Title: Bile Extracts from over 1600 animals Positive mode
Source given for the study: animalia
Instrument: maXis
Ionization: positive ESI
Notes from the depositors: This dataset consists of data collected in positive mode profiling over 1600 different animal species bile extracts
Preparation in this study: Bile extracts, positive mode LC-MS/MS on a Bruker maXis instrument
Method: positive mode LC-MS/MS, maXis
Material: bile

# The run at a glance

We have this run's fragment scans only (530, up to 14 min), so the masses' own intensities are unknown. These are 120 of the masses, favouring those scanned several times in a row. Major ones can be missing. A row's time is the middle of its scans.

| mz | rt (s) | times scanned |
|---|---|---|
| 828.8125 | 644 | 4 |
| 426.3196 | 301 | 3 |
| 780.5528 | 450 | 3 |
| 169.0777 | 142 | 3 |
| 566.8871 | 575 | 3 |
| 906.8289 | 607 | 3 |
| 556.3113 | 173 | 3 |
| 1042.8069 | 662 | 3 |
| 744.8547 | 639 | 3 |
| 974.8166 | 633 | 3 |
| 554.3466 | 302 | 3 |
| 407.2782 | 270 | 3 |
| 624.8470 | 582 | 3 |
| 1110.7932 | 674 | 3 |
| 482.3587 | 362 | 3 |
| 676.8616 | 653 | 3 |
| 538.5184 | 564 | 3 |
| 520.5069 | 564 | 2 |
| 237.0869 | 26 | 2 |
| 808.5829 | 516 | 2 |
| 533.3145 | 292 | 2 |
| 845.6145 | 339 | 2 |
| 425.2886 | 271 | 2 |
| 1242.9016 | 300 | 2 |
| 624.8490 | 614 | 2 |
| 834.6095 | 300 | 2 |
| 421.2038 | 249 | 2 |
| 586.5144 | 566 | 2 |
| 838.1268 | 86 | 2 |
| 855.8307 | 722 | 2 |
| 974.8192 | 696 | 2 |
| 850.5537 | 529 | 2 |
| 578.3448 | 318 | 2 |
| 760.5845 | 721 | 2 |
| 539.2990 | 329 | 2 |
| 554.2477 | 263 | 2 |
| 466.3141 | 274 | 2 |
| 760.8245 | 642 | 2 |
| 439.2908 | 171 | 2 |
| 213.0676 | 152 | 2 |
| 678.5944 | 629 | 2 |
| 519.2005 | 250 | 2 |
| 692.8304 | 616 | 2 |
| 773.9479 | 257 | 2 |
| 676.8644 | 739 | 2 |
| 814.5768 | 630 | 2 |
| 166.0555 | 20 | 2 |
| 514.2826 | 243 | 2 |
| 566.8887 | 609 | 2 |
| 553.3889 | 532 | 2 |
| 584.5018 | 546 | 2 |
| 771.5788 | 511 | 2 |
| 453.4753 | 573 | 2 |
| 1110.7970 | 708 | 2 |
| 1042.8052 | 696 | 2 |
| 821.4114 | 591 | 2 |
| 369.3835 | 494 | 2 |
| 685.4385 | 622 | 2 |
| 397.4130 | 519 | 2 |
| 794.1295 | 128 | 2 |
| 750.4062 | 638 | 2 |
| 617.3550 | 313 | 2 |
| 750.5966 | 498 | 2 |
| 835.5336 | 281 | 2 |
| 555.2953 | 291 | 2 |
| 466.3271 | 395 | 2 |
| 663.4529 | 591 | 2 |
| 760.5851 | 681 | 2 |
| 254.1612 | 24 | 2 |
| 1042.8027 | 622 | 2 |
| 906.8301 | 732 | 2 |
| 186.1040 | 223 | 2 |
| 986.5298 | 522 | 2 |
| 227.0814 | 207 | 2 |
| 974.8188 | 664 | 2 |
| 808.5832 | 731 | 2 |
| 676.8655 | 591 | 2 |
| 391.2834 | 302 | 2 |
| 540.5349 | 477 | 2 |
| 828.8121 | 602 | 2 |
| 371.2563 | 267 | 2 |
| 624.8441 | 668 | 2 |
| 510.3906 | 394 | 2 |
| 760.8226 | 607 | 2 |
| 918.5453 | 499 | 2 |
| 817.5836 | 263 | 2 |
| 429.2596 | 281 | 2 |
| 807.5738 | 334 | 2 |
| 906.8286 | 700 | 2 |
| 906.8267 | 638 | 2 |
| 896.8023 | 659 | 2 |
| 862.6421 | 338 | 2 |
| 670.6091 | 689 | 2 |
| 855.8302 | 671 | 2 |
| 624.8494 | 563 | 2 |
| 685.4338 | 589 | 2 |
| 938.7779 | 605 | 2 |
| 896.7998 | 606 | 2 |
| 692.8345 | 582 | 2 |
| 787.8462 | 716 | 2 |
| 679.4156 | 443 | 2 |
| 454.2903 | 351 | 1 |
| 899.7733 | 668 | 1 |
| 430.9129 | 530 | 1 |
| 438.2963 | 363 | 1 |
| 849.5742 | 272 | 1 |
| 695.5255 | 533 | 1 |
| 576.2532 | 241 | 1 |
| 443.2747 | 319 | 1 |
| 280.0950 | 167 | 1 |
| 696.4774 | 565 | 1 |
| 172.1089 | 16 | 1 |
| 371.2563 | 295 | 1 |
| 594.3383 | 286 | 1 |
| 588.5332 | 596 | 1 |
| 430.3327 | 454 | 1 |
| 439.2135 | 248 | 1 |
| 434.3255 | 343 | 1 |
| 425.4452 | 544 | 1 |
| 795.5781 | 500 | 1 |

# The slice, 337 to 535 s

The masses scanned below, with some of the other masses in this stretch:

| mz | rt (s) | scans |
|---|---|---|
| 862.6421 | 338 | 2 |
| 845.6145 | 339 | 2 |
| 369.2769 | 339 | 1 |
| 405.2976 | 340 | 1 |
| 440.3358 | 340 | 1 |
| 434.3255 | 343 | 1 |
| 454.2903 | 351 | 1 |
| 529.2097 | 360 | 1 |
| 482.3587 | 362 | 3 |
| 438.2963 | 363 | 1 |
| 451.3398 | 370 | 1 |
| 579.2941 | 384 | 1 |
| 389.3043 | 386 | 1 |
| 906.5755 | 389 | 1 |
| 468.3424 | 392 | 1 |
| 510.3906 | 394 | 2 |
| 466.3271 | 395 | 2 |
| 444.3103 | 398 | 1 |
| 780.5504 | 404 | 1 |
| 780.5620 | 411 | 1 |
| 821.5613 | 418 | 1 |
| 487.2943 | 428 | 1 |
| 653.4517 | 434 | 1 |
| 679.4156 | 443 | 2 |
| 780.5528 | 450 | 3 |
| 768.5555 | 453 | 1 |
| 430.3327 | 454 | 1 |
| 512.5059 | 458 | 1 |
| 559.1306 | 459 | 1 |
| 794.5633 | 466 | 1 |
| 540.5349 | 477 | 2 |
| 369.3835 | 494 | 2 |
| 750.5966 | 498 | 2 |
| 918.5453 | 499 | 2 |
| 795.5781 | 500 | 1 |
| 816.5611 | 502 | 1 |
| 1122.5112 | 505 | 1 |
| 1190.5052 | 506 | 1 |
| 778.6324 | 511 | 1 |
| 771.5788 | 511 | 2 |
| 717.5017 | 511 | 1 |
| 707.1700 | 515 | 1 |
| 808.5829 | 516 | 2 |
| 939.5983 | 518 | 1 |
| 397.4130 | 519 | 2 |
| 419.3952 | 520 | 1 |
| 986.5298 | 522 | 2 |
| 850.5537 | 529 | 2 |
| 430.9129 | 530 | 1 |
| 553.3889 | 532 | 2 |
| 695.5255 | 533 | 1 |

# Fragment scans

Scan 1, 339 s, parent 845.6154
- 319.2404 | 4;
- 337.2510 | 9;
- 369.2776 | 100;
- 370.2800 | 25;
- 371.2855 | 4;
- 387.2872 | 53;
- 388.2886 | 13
The ion is C50H85O10+. Class: Steroids and steroid derivatives.
Peak formulas, by exact mass:
319.2404 C24H31+
337.2510 C24H33O+
369.2776 C25H37O2+
387.2872 C25H39O3+

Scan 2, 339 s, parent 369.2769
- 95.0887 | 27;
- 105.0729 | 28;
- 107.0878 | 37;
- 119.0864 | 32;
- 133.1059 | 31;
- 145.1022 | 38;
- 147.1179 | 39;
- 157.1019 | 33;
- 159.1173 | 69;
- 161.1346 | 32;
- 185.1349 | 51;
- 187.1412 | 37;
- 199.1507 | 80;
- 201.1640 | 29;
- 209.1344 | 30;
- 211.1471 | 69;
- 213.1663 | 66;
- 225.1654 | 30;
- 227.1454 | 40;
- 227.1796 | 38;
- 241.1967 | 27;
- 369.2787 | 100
The ion is C25H37O2+. May be an in-source fragment.
Peak formulas, by exact mass:
119.0864 C9H11+
145.1022 C11H13+
147.1179 C11H15+
157.1019 C12H13+
159.1173 C12H15+
201.1640 C15H21+
209.1344 C16H17+
211.1471 C16H19+
213.1663 C16H21+
225.1654 C17H21+
227.1454 C16H19O+
227.1796 C17H23+
241.1967 C18H25+
369.2787 C25H37O2+ (precursor)

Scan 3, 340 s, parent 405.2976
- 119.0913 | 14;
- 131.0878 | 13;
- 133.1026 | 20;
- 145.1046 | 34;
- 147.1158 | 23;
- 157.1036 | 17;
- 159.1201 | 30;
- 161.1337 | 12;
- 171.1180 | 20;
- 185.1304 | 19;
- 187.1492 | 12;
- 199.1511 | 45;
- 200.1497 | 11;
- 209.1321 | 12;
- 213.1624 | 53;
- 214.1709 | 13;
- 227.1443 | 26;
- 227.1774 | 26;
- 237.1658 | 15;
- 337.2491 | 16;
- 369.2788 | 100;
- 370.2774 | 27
Likely formula C25H40O4 ([M+H]+, ion C25H41O4+). Class: Steroids and steroid derivatives. A better scan would help confirm this.
Peak formulas, by exact mass:
133.1026 C10H13+
147.1158 C11H15+
161.1337 C12H17+
171.1180 C13H15+
187.1492 C14H19+
209.1321 C16H17+
213.1624 C16H21+
227.1774 C17H23+
369.2788 C25H37O2+ (2 H2O lost)
Candidates for C25H40O4 [M+H]+, with the chance of each:
COC(=O)CCC(C)C1CCC2C3C(=O)CC4CC(O)CCC4(C)C3CCC12C (21%)
COC(=O)CCC(C)C1CCC2C3CC(=O)C4CC(O)CCC4(C)C3CCC12C (8%)
other (71%)

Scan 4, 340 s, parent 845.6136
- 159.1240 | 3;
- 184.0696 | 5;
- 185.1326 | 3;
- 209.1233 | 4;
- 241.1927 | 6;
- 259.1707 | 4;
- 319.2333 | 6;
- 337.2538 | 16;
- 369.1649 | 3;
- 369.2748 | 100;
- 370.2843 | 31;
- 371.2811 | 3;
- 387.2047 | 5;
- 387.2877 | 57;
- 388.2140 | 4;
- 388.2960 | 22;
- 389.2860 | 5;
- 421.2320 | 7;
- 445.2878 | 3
The ion is C50H85O10+. Class: Steroids and steroid derivatives.
Peak formulas, by exact mass:
337.2538 C24H33O+
387.2047 C19H31O8+
387.2877 C25H39O3+

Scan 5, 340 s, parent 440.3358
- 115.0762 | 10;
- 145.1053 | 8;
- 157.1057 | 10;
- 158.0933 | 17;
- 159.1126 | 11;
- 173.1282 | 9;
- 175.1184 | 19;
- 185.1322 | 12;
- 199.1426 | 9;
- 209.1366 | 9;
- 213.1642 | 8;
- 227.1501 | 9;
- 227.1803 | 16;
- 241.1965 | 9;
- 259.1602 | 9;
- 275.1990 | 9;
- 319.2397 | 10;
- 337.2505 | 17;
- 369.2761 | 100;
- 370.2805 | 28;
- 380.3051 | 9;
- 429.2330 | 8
Likely Cholic Acid, Methyl Ester, COC(=O)CCC(C)C1CCC2C3C(O)CC4CC(O)CCC4(C)C3CC(O)C12C or a close isomer (C25H42O5, [M+NH4]+).
Peak formulas, by exact mass:
115.0762 C6H11O2+
185.1322 C14H17+
209.1366 C9H21O5+
213.1642 C16H21+
227.1803 C17H23+
241.1965 C18H25+
337.2505 C24H33O+
369.2761 C25H37O2+
Candidates for C25H42O5 [M+NH4]+, with the chance of each:
Cholic Acid, Methyl Ester, COC(=O)CCC(C)C1CCC2C3C(O)CC4CC(O)CCC4(C)C3CC(O)C12C (8%)
COC(=O)CCC(C)C1CC(O)C2C3C(O)CC4CC(O)CCC4(C)C3CCC12C (6%)
other (86%)

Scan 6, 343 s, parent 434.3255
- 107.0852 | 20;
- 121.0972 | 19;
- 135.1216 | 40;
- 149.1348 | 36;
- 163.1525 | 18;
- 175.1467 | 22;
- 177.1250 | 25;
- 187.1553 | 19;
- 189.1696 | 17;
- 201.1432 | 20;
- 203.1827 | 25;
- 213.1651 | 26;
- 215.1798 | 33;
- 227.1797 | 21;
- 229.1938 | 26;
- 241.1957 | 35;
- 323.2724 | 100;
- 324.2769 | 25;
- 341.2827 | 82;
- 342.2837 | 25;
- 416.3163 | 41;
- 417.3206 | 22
[M+H]+ of C26H43NO4; best candidate, uncertain: Glycolithocholic acid, CC(CCC(=O)NCC(=O)O)C1CCC2C3CCC4CC(O)CCC4(C)C3CCC12C. Class: Steroids and steroid derivatives.
Peak formulas, by exact mass:
107.0852 C8H11+
175.1467 C13H19+
213.1651 C16H21+
215.1798 C16H23+
227.1797 C17H23+
229.1938 C17H25+
241.1957 C18H25+
323.2724 C24H35+
341.2827 C24H37O+ (C2H7NO3 lost)
416.3163 C26H42NO3+ (H2O lost)
Candidates for C26H43NO4 [M+H]+, with the chance of each:
Glycolithocholic acid, CC(CCC(=O)NCC(=O)O)C1CCC2C3CCC4CC(O)CCC4(C)C3CCC12C (62%)
CC(CCC(=O)O)C1CCC2C3CCC4CC(OC(=O)CN)CCC4(C)C3CCC12C (5%)
other (33%)

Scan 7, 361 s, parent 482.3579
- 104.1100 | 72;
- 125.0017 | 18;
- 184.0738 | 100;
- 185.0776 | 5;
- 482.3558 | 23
The ion is C24H53NO6P+. A better scan would help confirm this.
Peak formulas, by exact mass:
125.0017 C2H6O4P+
184.0738 C5H15NO4P+
482.3558 C24H53NO6P+ (precursor)

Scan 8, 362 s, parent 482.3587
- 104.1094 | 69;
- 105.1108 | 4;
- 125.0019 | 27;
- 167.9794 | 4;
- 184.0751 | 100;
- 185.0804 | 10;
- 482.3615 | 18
Probably LPC O-16:0, C24H52NO6P, as [M+H]+.

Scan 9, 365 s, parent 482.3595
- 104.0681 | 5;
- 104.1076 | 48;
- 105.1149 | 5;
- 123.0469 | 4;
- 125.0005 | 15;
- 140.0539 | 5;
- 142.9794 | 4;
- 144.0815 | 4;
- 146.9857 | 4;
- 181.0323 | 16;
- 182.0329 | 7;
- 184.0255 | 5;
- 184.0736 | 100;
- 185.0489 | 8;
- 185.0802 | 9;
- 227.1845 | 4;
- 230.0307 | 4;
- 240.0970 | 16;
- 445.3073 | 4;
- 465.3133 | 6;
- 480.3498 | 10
Probably LPC O-16:0, C24H52NO6P, as [M+H]+.
Peak formulas, by exact mass:
104.1076 C5H14NO+
125.0005 C2H6O4P+
146.9857 C4H4O4P+
184.0736 C5H15NO4P+

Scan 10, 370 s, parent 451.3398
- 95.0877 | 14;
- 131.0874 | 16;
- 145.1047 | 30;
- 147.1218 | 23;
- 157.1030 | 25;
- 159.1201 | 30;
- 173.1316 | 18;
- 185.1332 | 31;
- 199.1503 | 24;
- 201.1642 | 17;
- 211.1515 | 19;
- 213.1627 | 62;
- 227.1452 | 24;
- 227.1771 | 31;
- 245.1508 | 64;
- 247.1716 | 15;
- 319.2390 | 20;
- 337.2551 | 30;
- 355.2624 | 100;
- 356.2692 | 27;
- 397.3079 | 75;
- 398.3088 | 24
Likely formula C27H46O5 ([M+H]+, ion C27H47O5+).
Peak formulas, by exact mass:
131.0874 C10H11+
157.1030 C12H13+
173.1316 C13H17+
185.1332 C14H17+
199.1503 C15H19+
201.1642 C15H21+
213.1627 C16H21+
227.1452 C16H19O+
247.1716 C16H23O2+
319.2390 C24H31+
337.2551 C24H33O+
355.2624 C24H35O2+
397.3079 C27H41O2+ (3 H2O lost)
Candidates for C27H46O5 [M+H]+, with the chance of each:
CC(C)OC(=O)CCC(C)C1CCC2C3C(O)CC4CC(O)CCC4(C)C3CC(O)C12C (45%)
CCCC1C(O)C2C(CC(O)C3(C)C(C(C)CCC(=O)O)CCC23)C2(C)CCC(O)CC12 (6%)
CCCOC(=O)CCC(C)C1CCC2C3C(O)CC4CC(O)CCC4(C)C3CC(O)C12C (4%)
other (45%)

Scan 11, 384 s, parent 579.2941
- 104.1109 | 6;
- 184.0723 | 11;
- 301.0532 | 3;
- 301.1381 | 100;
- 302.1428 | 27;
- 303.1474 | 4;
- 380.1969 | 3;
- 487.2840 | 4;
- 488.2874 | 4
Ion formula probably C32H44NaO8+. A better scan would help confirm this.

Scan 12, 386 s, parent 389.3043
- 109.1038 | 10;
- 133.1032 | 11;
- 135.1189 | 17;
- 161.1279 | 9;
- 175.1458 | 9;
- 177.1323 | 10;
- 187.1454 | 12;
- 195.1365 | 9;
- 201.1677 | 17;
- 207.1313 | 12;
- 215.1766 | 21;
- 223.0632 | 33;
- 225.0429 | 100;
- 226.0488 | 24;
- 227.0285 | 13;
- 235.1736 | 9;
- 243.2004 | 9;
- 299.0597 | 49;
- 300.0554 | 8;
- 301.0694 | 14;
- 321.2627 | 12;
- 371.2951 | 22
The ion is C25H41O3+. A better scan would help confirm this. Some main peaks are unassigned, so the spectrum may be mixed.

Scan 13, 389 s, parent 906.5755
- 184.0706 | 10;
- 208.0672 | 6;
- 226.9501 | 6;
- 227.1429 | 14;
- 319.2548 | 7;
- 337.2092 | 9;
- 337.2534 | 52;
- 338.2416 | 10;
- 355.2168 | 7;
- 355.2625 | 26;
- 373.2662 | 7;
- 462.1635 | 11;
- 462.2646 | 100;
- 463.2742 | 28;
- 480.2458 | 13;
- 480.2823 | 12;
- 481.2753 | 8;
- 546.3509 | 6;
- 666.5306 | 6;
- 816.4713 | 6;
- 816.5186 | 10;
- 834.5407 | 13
[M+H]+ of C50H83NO11S; best candidate, uncertain: CC(CCC(=O)OC1CCC2(C)C(C1)CC(O)C1C2CC(O)C2(C)C(C(C)CCC(=O)NCCS(=O)(=O)O)CCC12)C1CCC2C3C(O)CC4CC(O)CCC4(C)C3CC(O)C12C.
Peak formulas, by exact mass:
226.9501 C4H3O9S+
227.1429 C16H19O+
355.2168 C16H35O6S+
355.2625 C24H35O2+
546.3509 C28H52NO7S+
834.5407 C50H76NO7S+
Candidates for C50H83NO11S [M+H]+, with the chance of each:
CC(CCC(=O)OC1CCC2(C)C(C1)CC(O)C1C2CC(O)C2(C)C(C(C)CCC(=O)NCCS(=O)(=O)O)CCC12)C1CCC2C3C(O)CC4CC(O)CCC4(C)C3CC(O)C12C (63%)
CC(CCC(=O)NCCS(=O)(=O)OC1CCC2(C)C(C1)CC(O)C1C2CC(O)C2(C)C(C(C)CCC(=O)O)CCC12)C1CCC2C3C(O)CC4CC(O)CCC4(C)C3CC(O)C12C (12%)
other (25%)

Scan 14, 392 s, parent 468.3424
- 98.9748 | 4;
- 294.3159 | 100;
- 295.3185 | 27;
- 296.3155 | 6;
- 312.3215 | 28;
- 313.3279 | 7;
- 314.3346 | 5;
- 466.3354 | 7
The ion is C23H51NO6P+. A better scan would help confirm this.
Peak formulas, by exact mass:
294.3159 C20H40N+

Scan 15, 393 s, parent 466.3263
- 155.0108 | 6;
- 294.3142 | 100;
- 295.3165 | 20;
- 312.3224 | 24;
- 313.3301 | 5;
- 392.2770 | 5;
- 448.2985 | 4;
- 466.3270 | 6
The ion is C23H49NO6P+. A better scan would help confirm this.
Peak formulas, by exact mass:
155.0108 C3H8O5P+
294.3142 C20H40N+
466.3270 C23H49NO6P+ (precursor)

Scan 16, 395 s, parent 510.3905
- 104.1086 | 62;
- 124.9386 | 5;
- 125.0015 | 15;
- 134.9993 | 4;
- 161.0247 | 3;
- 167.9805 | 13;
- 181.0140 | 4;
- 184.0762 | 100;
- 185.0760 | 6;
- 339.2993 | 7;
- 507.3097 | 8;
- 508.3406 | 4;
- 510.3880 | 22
The ion is C26H57NO6P+.

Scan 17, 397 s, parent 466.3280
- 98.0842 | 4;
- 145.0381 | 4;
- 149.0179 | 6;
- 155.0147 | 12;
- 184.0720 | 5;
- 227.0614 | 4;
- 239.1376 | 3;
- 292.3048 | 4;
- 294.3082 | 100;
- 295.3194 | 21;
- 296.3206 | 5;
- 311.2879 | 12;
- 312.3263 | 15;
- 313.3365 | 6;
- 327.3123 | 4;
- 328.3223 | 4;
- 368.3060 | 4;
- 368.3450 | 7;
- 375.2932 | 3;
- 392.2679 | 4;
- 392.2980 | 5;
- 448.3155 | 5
The ion is C23H49NO6P+. A better scan would help confirm this.

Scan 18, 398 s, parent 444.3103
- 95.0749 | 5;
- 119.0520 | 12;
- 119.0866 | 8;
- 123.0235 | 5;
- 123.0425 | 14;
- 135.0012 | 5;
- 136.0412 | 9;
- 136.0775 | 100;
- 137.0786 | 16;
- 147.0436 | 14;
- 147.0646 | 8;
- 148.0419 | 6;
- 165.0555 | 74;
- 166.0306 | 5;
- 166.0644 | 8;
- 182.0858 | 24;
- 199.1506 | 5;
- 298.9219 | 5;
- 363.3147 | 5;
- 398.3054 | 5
C27H41NO4, [M+H]+: FA 18:2 amide of tyrosine or an isomer (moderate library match).
Peak formulas, by exact mass:
119.0866 C9H11+
123.0425 C7H7O2+
136.0775 C8H10NO+
147.0436 C9H7O2+
165.0555 C9H9O3+

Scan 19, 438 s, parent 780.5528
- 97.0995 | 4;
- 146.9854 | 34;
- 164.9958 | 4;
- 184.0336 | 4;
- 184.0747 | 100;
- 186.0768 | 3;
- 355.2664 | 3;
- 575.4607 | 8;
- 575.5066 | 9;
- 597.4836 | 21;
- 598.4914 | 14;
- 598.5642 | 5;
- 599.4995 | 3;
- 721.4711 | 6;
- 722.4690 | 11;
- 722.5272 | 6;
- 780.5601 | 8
Ion formula probably C42H80NNaO8P+.
Peak formulas, by exact mass:
146.9854 C4H4O4P+
721.4711 C39H71NaO8P+ (C3H9N lost)
722.4690 C38H70NNaO8P+ (C4H10 lost)
780.5601 C42H80NNaO8P+ (precursor)

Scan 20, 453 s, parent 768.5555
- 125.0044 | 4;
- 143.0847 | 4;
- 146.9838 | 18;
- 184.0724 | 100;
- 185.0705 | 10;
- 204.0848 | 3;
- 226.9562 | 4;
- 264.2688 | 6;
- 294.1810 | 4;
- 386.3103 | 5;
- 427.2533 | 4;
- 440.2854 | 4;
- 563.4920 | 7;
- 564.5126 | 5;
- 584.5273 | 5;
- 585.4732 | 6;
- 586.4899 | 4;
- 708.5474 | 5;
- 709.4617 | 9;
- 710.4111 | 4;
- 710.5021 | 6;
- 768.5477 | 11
Likely formula C43H78NO8P ([M+H]+, ion C43H79NO8P+).
Peak formulas, by exact mass:
146.9838 C4H4O4P+
184.0724 C5H15NO4P+
264.2688 C18H34N+
768.5477 C43H79NO8P+ (precursor)

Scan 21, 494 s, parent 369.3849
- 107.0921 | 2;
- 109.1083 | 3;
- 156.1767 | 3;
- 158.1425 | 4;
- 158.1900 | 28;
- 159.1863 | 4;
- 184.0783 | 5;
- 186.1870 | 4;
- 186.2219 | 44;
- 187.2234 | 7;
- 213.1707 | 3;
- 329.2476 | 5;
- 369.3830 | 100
Tentatively 1-decyl-3-dodecylurea, CCCCCCCCCCCCNC(=O)NCCCCCCCCCC or a related isomer (C23H48N2O, [M+H]+). Class: Organic carbonic acids and derivatives.
Peak formulas, by exact mass:
158.1900 C10H24N+
159.1863 C9H23N2+
186.1870 C11H24NO+
186.2219 C12H28N+
369.3830 C23H49N2O+ (precursor)

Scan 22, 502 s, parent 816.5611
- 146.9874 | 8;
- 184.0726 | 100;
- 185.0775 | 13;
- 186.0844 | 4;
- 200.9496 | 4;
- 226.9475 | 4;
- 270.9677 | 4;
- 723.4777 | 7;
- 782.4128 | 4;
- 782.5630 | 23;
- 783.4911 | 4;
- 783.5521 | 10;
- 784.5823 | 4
Ion formula probably C47H79NO8P+.
Peak formulas, by exact mass:
184.0726 C5H15NO4P+

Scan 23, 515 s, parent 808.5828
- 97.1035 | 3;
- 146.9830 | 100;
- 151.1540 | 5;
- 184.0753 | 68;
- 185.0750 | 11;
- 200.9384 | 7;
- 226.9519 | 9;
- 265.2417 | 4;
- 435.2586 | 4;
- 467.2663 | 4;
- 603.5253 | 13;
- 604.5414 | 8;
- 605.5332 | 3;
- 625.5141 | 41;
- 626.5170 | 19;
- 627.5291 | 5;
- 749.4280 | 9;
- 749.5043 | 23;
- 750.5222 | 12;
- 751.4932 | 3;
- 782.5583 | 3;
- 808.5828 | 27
The ion is C46H83NO8P+.
Peak formulas, by exact mass:
146.9830 C4H4O4P+
808.5828 C46H83NO8P+ (precursor)

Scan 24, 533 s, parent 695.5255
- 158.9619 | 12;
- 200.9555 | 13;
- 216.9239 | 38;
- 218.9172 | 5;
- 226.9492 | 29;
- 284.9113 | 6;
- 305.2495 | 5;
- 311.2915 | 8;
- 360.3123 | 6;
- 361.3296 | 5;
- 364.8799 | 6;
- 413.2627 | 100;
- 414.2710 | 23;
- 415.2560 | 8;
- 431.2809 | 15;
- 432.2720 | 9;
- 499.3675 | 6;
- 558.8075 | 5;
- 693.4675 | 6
Likely CCCCCCCCC=CCCCCCCCC(=O)OC1CCC2(C)C(C1)CC(O)C1C2CC(O)C2(C)C(C(C)CCC(=O)O)CCC12 or a close isomer (C42H72O6, [M+Na]+). Class: Steroids and steroid derivatives. A better scan would help confirm this.
Peak formulas, by exact mass:
305.2495 C20H33O2+
311.2915 C20H39O2+
361.3296 C21H45O4+
413.2627 C24H38NaO4+
Candidates for C42H72O6 [M+Na]+, with the chance of each:
CCCCCCCCC=CCCCCCCCC(=O)OC1CCC2(C)C(C1)CC(O)C1C2CC(O)C2(C)C(C(C)CCC(=O)O)CCC12 (34%)
other (66%)

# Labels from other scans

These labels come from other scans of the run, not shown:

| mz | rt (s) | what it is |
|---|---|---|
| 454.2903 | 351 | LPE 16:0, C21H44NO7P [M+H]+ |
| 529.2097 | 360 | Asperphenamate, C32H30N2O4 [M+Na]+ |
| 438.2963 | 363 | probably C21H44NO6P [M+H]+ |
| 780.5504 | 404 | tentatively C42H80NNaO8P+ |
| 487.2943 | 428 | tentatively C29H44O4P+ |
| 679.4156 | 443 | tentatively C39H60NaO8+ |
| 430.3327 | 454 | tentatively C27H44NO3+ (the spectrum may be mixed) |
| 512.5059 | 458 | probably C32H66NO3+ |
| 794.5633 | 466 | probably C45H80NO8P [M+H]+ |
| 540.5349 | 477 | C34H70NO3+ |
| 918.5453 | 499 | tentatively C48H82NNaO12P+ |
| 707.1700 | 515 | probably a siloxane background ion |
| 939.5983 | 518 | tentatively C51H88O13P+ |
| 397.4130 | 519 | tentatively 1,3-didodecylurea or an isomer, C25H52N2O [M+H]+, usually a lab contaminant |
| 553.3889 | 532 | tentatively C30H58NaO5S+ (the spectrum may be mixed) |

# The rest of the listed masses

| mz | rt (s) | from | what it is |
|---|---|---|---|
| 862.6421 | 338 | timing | probably [2M+NH4]+ of the molecule that gives 440.3358 (likely Cholic Acid, Methyl Ester or an isomer) |
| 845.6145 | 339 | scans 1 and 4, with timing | probably [2M+H]+ of the molecule that gives 440.3358 (likely Cholic Acid, Methyl Ester or an isomer) |
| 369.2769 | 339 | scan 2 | C25H37O2+ |
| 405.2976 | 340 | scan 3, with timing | probably [M+H-H2O]+ of the molecule that gives 440.3358 (likely Cholic Acid, Methyl Ester or an isomer) |
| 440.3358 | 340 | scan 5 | likely Cholic Acid, Methyl Ester or an isomer, C25H42O5 [M+NH4]+ |
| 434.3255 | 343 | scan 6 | tentatively Glycolithocholic acid, C26H43NO4 [M+H]+ |
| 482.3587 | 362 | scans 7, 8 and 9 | likely LPC O-16:0, C24H52NO6P [M+H]+ |
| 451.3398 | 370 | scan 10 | probably C27H46O5 [M+H]+ |
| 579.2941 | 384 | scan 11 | tentatively C32H44NaO8+ |
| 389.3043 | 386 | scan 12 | probably C25H41O3+ (the spectrum may be mixed) |
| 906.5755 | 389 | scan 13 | tentatively CC(CCC(=O)OC1CCC2(C)C(C1)CC(O)C1C2CC(O)C2(C)C(C(C)CCC(=O)NCCS(=O)(=O)O)CCC12)C1CCC2C3C(O)CC4CC(O)CCC4(C)C3CC(O)C12C, C50H83NO11S [M+H]+ |
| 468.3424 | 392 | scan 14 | probably C23H51NO6P+ |
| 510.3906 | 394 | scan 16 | probably C26H57NO6P+ |
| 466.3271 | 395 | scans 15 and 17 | probably C23H49NO6P+ |
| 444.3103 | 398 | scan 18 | tentatively FA 18:2 amide of tyrosine or an isomer, C27H41NO4 [M+H]+ |
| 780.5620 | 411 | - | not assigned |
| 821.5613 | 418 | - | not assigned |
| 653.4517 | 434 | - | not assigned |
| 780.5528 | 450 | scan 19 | tentatively C42H80NNaO8P+ |
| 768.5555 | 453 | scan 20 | probably C43H78NO8P [M+H]+ |
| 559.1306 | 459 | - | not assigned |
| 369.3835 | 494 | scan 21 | tentatively 1-decyl-3-dodecylurea or an isomer, C23H48N2O [M+H]+, usually a lab contaminant |
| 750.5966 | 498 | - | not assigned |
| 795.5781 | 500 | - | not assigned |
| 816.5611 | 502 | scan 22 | tentatively C47H79NO8P+ |
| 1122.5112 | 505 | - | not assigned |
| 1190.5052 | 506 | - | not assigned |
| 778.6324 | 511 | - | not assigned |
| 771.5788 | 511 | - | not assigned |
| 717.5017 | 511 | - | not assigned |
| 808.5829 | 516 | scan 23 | C46H83NO8P+ |
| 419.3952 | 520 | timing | probably [M+Na]+ of the molecule that gives 397.4130 (tentatively 1,3-didodecylurea or an isomer), usually a lab contaminant |
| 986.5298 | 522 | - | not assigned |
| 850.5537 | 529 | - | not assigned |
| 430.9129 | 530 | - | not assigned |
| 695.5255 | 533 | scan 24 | likely CCCCCCCCC=CCCCCCCCC(=O)OC1CCC2(C)C(C1)CC(O)C1C2CC(O)C2(C)C(C(C)CCC(=O)O)CCC12 or an isomer, C42H72O6 [M+Na]+ |

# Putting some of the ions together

- At 340 s, 4 masses probably come from one molecule, likely Cholic Acid, Methyl Ester or an isomer (C25H42O5): 440.3358 [M+NH4]+, 405.2976 [M+H-H2O]+, 845.6145 [2M+H]+ and 862.6421 [2M+NH4]+.
- At 519 s, 2 masses probably come from one molecule, tentatively 1,3-didodecylurea or an isomer (C25H52N2O), usually a lab contaminant: 397.4130 [M+H]+ and 419.3952 [M+Na]+.